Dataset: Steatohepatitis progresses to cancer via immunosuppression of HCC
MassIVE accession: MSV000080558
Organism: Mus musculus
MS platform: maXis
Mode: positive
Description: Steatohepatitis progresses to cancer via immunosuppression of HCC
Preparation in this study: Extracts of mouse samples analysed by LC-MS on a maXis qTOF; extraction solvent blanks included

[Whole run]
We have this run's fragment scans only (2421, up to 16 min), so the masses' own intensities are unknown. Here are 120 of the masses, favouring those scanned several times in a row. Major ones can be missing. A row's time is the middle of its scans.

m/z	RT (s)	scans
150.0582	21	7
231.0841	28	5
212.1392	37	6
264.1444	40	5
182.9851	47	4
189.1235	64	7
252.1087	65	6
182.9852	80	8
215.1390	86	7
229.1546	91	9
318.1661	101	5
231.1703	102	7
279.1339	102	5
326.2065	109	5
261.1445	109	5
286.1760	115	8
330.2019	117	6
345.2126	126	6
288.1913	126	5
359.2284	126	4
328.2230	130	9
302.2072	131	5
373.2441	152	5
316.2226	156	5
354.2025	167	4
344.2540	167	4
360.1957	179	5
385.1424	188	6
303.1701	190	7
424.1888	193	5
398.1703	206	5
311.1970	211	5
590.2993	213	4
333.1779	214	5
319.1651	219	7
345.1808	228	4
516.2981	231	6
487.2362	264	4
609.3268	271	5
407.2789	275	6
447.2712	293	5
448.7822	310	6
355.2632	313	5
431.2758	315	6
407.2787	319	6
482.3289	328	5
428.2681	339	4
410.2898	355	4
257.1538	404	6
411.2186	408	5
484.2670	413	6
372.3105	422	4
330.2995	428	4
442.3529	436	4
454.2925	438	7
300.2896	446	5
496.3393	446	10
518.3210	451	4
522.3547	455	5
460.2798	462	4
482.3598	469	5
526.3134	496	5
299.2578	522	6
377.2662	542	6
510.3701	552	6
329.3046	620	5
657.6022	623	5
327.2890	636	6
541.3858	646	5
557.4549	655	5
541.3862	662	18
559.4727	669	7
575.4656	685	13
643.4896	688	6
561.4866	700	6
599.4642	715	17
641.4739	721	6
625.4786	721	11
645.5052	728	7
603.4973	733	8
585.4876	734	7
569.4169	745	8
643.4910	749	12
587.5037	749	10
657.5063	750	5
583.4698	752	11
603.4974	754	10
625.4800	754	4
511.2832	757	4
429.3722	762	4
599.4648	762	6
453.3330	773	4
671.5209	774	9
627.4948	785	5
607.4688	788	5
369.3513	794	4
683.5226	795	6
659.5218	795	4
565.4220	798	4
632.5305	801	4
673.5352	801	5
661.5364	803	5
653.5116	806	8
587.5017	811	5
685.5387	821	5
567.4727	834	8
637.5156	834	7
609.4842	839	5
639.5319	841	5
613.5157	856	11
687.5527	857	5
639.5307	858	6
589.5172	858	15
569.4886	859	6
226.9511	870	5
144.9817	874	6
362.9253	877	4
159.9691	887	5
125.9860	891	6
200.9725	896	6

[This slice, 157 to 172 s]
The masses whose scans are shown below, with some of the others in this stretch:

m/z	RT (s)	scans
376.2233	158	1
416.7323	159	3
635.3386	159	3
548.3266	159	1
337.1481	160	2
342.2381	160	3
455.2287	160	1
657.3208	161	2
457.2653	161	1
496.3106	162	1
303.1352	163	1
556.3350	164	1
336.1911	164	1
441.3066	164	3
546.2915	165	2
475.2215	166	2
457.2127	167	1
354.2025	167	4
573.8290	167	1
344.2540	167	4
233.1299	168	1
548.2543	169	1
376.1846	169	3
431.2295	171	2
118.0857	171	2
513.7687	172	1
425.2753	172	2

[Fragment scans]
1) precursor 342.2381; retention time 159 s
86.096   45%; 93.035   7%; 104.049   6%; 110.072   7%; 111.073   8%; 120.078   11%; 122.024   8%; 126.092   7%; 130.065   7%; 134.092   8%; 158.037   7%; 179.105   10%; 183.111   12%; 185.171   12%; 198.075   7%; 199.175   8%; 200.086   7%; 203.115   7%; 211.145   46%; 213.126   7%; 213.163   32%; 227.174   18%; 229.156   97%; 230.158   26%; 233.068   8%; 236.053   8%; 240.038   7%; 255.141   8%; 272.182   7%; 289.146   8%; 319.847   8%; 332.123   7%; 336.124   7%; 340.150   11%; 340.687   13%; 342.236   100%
[M+H]+ of C17H31N3O4; a weak lead is diprotin A, CCC(C)C(N)C(=O)N1CCCC1C(=O)NC(C(=O)O)C(C)CC or something close to it. Confidence 0.58.
Assigned peaks: 342.236 = precursor; 229.156 = C14H19N3+•; 227.174 = C12H23N2O2+; 213.163 = C16H21+; 213.126 = C15H17O+; 179.105 = C9H13N3O+•; 134.092 = C4H12N3O2+; 130.065 = C9H8N+; 122.024 = C6H4NO2+; 110.072 = C5H8N3+; 104.049 = C7H6N+; 86.096 = C5H12N+
Chance of each structure for C17H31N3O4 [M+H]+: diprotin A, CCC(C)C(N)C(=O)N1CCCC1C(=O)NC(C(=O)O)C(C)CC: 0.29; Ile-Pro-Leu, CCC(C)C(N)C(=O)N1CCCC1C(=O)NC(CC(C)C)C(=O)O: 0.06; Ile-Ile-Pro, CCC(C)C(N)C(=O)NC(C(=O)N1CCCC1C(=O)O)C(C)CC: 0.05; Leu-Pro-Ile, CCC(C)C(NC(=O)C1CCCN1C(=O)C(N)CC(C)C)C(=O)O: 0.05; other: 0.55

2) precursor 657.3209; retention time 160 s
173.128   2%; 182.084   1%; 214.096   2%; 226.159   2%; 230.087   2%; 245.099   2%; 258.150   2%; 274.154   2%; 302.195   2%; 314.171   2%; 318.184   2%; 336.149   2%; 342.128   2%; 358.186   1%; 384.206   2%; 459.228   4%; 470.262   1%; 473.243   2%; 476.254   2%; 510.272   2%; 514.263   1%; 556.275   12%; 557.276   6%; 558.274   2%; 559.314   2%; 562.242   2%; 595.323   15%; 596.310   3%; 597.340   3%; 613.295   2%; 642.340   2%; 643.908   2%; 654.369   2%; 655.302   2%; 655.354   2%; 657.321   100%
Ion formula probably C30H46N6NaO9+. This ion alone may not settle the call. Confidence 0.73.
Assigned peaks: 657.321 = precursor; 595.323 = C29H44N6NaO6+; 559.314 = C29H43N4O7+; 558.274 = C25H39N6NaO7+•; 258.150 = C16H20NO2+; 226.159 = C16H20N+; 173.128 = C8H17N2O2+

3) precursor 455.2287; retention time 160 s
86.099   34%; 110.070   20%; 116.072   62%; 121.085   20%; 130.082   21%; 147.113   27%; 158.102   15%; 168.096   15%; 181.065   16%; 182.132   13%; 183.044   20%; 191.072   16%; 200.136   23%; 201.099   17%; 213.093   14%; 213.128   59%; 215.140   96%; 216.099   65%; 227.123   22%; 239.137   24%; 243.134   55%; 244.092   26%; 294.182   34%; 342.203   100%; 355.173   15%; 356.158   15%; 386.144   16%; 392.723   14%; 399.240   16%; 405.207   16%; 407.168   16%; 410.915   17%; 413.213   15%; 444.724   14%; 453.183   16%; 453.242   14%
Ion formula probably C19H36N4NaO5S+. This ion alone may not settle the call. Confidence 0.64.
Assigned peaks: 342.203 = C16H28N3O5+; 244.092 = C9H14N3O5+; 239.137 = C10H20N2NaO3+; 216.099 = C11H15NNaO2+; 213.093 = C11H17O2S+; 200.136 = C7H19N3NaO2+; 121.085 = C5H13O3+

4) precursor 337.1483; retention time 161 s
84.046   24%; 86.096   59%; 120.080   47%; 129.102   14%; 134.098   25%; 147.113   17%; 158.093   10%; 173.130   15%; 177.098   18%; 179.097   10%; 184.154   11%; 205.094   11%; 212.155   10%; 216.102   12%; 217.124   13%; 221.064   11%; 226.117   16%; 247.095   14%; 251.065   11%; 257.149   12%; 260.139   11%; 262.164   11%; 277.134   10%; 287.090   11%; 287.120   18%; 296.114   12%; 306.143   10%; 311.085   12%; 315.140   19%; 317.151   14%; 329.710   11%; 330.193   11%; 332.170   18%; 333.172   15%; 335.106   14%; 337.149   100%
Small ions: 147.113 C6H15N2O2+, 86.096 C5H12N+. Formula: undetermined. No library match.

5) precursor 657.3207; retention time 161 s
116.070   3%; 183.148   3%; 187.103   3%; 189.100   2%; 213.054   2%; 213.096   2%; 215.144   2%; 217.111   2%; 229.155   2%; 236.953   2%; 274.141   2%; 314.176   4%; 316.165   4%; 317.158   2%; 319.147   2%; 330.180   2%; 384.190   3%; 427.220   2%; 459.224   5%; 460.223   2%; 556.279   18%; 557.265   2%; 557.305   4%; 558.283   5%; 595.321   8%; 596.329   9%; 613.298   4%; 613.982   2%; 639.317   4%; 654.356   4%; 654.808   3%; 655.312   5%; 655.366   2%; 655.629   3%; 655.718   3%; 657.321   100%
Ion formula probably C30H46N6NaO9+. This ion alone may not settle the call. Confidence 0.73.
Assigned peaks: 657.321 = precursor; 595.321 = C29H44N6NaO6+; 556.279 = C28H38N5O7+; 314.176 = C19H24NO3+; 229.155 = C11H21N2O3+; 215.144 = C15H19O+; 213.054 = C13H9O3+; 189.100 = C9H14N2NaO+; 183.148 = C10H19N2O+

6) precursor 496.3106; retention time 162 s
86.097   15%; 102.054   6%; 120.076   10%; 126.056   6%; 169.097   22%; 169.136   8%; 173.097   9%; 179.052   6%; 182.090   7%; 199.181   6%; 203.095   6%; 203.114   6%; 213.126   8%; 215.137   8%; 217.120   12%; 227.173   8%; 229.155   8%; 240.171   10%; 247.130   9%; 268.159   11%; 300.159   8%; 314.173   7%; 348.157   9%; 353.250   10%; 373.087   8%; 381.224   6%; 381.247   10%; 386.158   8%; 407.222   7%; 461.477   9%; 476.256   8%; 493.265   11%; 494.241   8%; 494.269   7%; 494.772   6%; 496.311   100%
Small ions: 102.054 C4H8NO2+, 86.097 C5H12N+. Formula: undetermined. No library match.

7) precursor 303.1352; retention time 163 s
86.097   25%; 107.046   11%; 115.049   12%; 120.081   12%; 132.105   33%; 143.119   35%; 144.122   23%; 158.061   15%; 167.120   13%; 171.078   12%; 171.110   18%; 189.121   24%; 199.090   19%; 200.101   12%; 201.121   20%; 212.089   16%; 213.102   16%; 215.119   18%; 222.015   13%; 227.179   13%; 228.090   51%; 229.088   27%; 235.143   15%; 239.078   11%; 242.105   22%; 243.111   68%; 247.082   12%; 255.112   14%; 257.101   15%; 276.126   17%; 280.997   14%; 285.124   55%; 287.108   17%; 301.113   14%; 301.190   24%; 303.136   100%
Losses from the precursor: H2O to 285.124. Small ions: 120.081 C8H10N+, 86.097 C5H12N+. Formula: undetermined. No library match.

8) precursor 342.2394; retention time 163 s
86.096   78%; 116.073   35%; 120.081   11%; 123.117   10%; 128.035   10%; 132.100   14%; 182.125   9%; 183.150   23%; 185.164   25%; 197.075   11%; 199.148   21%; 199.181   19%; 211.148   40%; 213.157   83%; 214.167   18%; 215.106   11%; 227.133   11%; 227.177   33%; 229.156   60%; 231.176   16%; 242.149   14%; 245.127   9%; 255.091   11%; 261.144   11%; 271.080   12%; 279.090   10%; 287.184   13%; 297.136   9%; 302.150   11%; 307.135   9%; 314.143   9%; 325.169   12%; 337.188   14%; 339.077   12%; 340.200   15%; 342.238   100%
Composition C17H32N3O4+; not identified further. This scan alone may not settle the call.

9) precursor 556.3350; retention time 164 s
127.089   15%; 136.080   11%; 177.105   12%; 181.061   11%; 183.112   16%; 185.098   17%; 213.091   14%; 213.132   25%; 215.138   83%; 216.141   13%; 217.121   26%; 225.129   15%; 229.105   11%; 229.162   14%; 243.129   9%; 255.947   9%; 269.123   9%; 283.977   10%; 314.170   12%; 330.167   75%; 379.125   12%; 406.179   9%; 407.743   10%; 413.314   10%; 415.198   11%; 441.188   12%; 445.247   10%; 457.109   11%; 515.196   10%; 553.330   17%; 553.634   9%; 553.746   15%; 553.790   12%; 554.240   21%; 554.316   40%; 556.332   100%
Ion formula probably C26H46N5O8+. This scan alone may not settle the call.

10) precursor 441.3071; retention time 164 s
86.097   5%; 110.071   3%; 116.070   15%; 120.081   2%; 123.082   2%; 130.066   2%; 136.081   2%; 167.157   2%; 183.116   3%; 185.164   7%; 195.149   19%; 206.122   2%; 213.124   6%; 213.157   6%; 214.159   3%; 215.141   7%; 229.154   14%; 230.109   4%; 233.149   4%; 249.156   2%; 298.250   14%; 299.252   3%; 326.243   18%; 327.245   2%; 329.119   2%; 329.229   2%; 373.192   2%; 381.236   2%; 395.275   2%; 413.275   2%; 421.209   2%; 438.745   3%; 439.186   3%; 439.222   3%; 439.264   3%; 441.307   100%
C22H41N4O5+; most likely C22H40N4O5 as [M+H]+. No structure assigned. Confidence 0.90.
Assigned peaks: 441.307 = precursor; 413.275 = C20H37N4O5+; 381.236 = C20H33N2O5+; 326.243 = C17H32N3O3+; 249.156 = C9H21N4O4+; 233.149 = C10H21N2O4+; 230.109 = C18H14+•; 229.154 = C11H21N2O3+; 215.141 = C13H17N3+•; 214.159 = C15H20N+; 213.124 = C10H17N2O3+; 195.149 = C11H19N2O+; 185.164 = C10H21N2O+; 183.116 = C14H15+; 130.066 = C9H8N+; 120.081 = C8H10N+; 116.070 = C5H10NO2+; 110.071 = C5H8N3+; 86.097 = C5H12N+

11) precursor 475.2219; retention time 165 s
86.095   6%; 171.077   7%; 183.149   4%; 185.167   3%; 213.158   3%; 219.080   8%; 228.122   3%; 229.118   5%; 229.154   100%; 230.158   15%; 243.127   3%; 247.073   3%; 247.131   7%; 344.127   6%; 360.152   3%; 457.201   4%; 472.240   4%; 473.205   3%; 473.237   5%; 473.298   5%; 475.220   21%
C20H35N4O7S+; most likely C20H34N4O7S as [M+H]+. No structure assigned. Confidence 0.75.
Assigned peaks: 475.220 = precursor; 344.127 = C14H22N3O5S+; 229.154 = C11H21N2O3+; 229.118 = C10H17N2O4+; 183.149 = C10H19N2O+; 171.077 = C7H11N2O3+
Chance of each structure for C20H34N4O7S [M+H]+: CCC(C)C(NC(=O)C1CCCN1C(=O)C(CCSC)NC(=O)C(N)CC(=O)O)C(=O)O (in silico): 0.09; CSCCC(NC(=O)C(N)CC(=O)O)C(=O)N1CCCC1C(=O)NC(CC(C)C)C(=O)O (in silico): 0.04; other: 0.87

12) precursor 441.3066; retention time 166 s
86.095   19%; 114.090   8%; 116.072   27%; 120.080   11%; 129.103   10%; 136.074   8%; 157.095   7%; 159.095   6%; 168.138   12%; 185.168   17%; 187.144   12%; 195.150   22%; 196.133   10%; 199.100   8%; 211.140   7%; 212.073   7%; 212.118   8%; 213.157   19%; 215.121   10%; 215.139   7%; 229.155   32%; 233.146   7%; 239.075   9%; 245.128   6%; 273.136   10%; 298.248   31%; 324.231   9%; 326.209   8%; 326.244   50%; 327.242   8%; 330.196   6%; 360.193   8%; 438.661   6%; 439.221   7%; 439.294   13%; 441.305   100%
C22H41N4O5+; most likely C22H40N4O5 as [M+H]+. No structure assigned. Confidence 0.89.
Assigned peaks: 441.305 = precursor; 327.242 = C21H31N2O+; 326.244 = C17H32N3O3+; 298.248 = C16H32N3O2+; 229.155 = C11H21N2O3+; 215.139 = C10H19N2O3+; 212.118 = C13H14N3+; 211.140 = C6H19N4O4+; 199.100 = C13H13NO+•; 196.133 = C11H18NO2+; 195.150 = C11H19N2O+; 187.144 = C9H19N2O2+; 168.138 = C10H18NO+; 136.074 = C6H8N4+•; 129.103 = C6H13N2O+; 120.080 = C8H10N+

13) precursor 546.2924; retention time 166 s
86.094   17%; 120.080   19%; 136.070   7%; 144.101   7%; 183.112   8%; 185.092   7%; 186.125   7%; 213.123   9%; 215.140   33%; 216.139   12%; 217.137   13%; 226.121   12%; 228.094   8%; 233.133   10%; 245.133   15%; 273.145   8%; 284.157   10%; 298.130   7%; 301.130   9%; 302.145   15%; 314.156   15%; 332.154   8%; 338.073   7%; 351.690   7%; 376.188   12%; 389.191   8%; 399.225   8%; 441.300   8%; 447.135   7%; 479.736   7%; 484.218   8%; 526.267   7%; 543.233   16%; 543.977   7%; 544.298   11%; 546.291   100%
Ion formula probably C27H40N5O7+. This scan alone may not settle the call. Confidence 0.74.
Assigned peaks: 546.291 = precursor; 484.218 = C24H30N5O6+; 441.300 = C26H39N3O3+•; 389.191 = C15H27N5O7+•; 338.073 = C12H12N5O7+; 314.156 = C13H22N4O5+•; 302.145 = C11H20N5O5+; 301.130 = C15H17N4O3+; 284.157 = C8H22N5O6+; 273.145 = C12H21N2O5+; 245.133 = C19H17+; 233.133 = C18H17+; 216.139 = C14H18NO+; 215.140 = C13H17N3+•; 213.123 = C10H17N2O3+; 185.092 = C8H13N2O3+; 183.112 = C9H15N2O2+; 144.101 = C7H14NO2+; 120.080 = C8H10N+

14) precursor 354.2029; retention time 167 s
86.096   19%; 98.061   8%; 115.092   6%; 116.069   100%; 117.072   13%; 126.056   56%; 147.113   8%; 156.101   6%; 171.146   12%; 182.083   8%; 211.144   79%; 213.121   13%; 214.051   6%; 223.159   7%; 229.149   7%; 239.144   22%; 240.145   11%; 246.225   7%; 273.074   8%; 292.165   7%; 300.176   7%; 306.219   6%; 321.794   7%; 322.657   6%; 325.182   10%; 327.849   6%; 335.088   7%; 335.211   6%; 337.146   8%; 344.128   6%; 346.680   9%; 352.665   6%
Ion formula probably C17H28N3O5+. This scan alone may not settle the call.

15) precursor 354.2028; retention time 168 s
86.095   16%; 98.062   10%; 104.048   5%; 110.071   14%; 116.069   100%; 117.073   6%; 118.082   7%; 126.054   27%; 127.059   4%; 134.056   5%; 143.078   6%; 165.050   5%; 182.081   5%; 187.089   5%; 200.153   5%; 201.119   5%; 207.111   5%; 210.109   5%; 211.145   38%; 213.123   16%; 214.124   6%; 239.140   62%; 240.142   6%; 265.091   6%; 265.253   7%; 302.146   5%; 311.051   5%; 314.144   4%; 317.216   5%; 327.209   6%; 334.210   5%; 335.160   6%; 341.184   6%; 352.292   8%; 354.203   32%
Ion formula probably C17H28N3O5+. This scan alone may not settle the call.

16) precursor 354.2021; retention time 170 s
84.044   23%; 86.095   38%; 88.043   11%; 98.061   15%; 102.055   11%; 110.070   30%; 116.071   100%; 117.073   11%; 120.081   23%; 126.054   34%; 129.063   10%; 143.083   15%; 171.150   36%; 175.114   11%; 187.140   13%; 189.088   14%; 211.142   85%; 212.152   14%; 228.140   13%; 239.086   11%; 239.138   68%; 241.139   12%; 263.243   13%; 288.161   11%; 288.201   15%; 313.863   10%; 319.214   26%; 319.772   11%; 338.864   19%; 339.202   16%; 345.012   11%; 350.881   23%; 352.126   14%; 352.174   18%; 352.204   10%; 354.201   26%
C17H28N3O5+; most likely C17H27N3O5 as [M+H]+. No structure assigned.

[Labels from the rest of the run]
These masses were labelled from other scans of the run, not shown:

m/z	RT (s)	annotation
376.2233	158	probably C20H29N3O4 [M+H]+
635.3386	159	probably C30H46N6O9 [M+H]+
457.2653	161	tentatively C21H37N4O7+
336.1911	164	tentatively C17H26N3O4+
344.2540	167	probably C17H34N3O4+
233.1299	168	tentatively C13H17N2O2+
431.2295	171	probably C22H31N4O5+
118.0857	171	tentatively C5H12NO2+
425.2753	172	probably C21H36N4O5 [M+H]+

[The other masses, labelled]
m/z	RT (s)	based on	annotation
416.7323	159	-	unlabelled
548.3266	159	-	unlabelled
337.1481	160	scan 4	unlabelled
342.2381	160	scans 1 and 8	tentatively diprotin A or an isomer, C17H31N3O4 [M+H]+
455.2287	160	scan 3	tentatively C19H36N4NaO5S+
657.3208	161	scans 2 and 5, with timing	probably [M+Na]+ of the molecule that gives 635.3386 (C30H46N6O9)
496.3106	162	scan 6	unlabelled
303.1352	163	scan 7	unlabelled
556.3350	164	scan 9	tentatively C26H46N5O8+
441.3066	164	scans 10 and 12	probably C22H40N4O5 [M+H]+
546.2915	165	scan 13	tentatively C27H40N5O7+
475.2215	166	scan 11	probably C20H34N4O7S [M+H]+
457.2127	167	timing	probably [M+H-H2O]+ of the molecule that gives 475.2215 (C20H34N4O7S)
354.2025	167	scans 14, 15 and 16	probably C17H27N3O5 [M+H]+
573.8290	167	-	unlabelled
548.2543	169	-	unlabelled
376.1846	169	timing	probably [M+Na]+ of the molecule that gives 354.2025 (C17H27N3O5)
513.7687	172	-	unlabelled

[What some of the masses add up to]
- At 159 s, 2 masses probably come from one molecule, C30H46N6O9: 635.3386 [M+H]+ and 657.3208 [M+Na]+.
- At 166 s, 2 masses probably come from one molecule, C20H34N4O7S: 475.2215 [M+H]+ and 457.2127 [M+H-H2O]+.
- At 167 s, 2 masses probably come from one molecule, C17H27N3O5: 354.2025 [M+H]+ and 376.1846 [M+Na]+.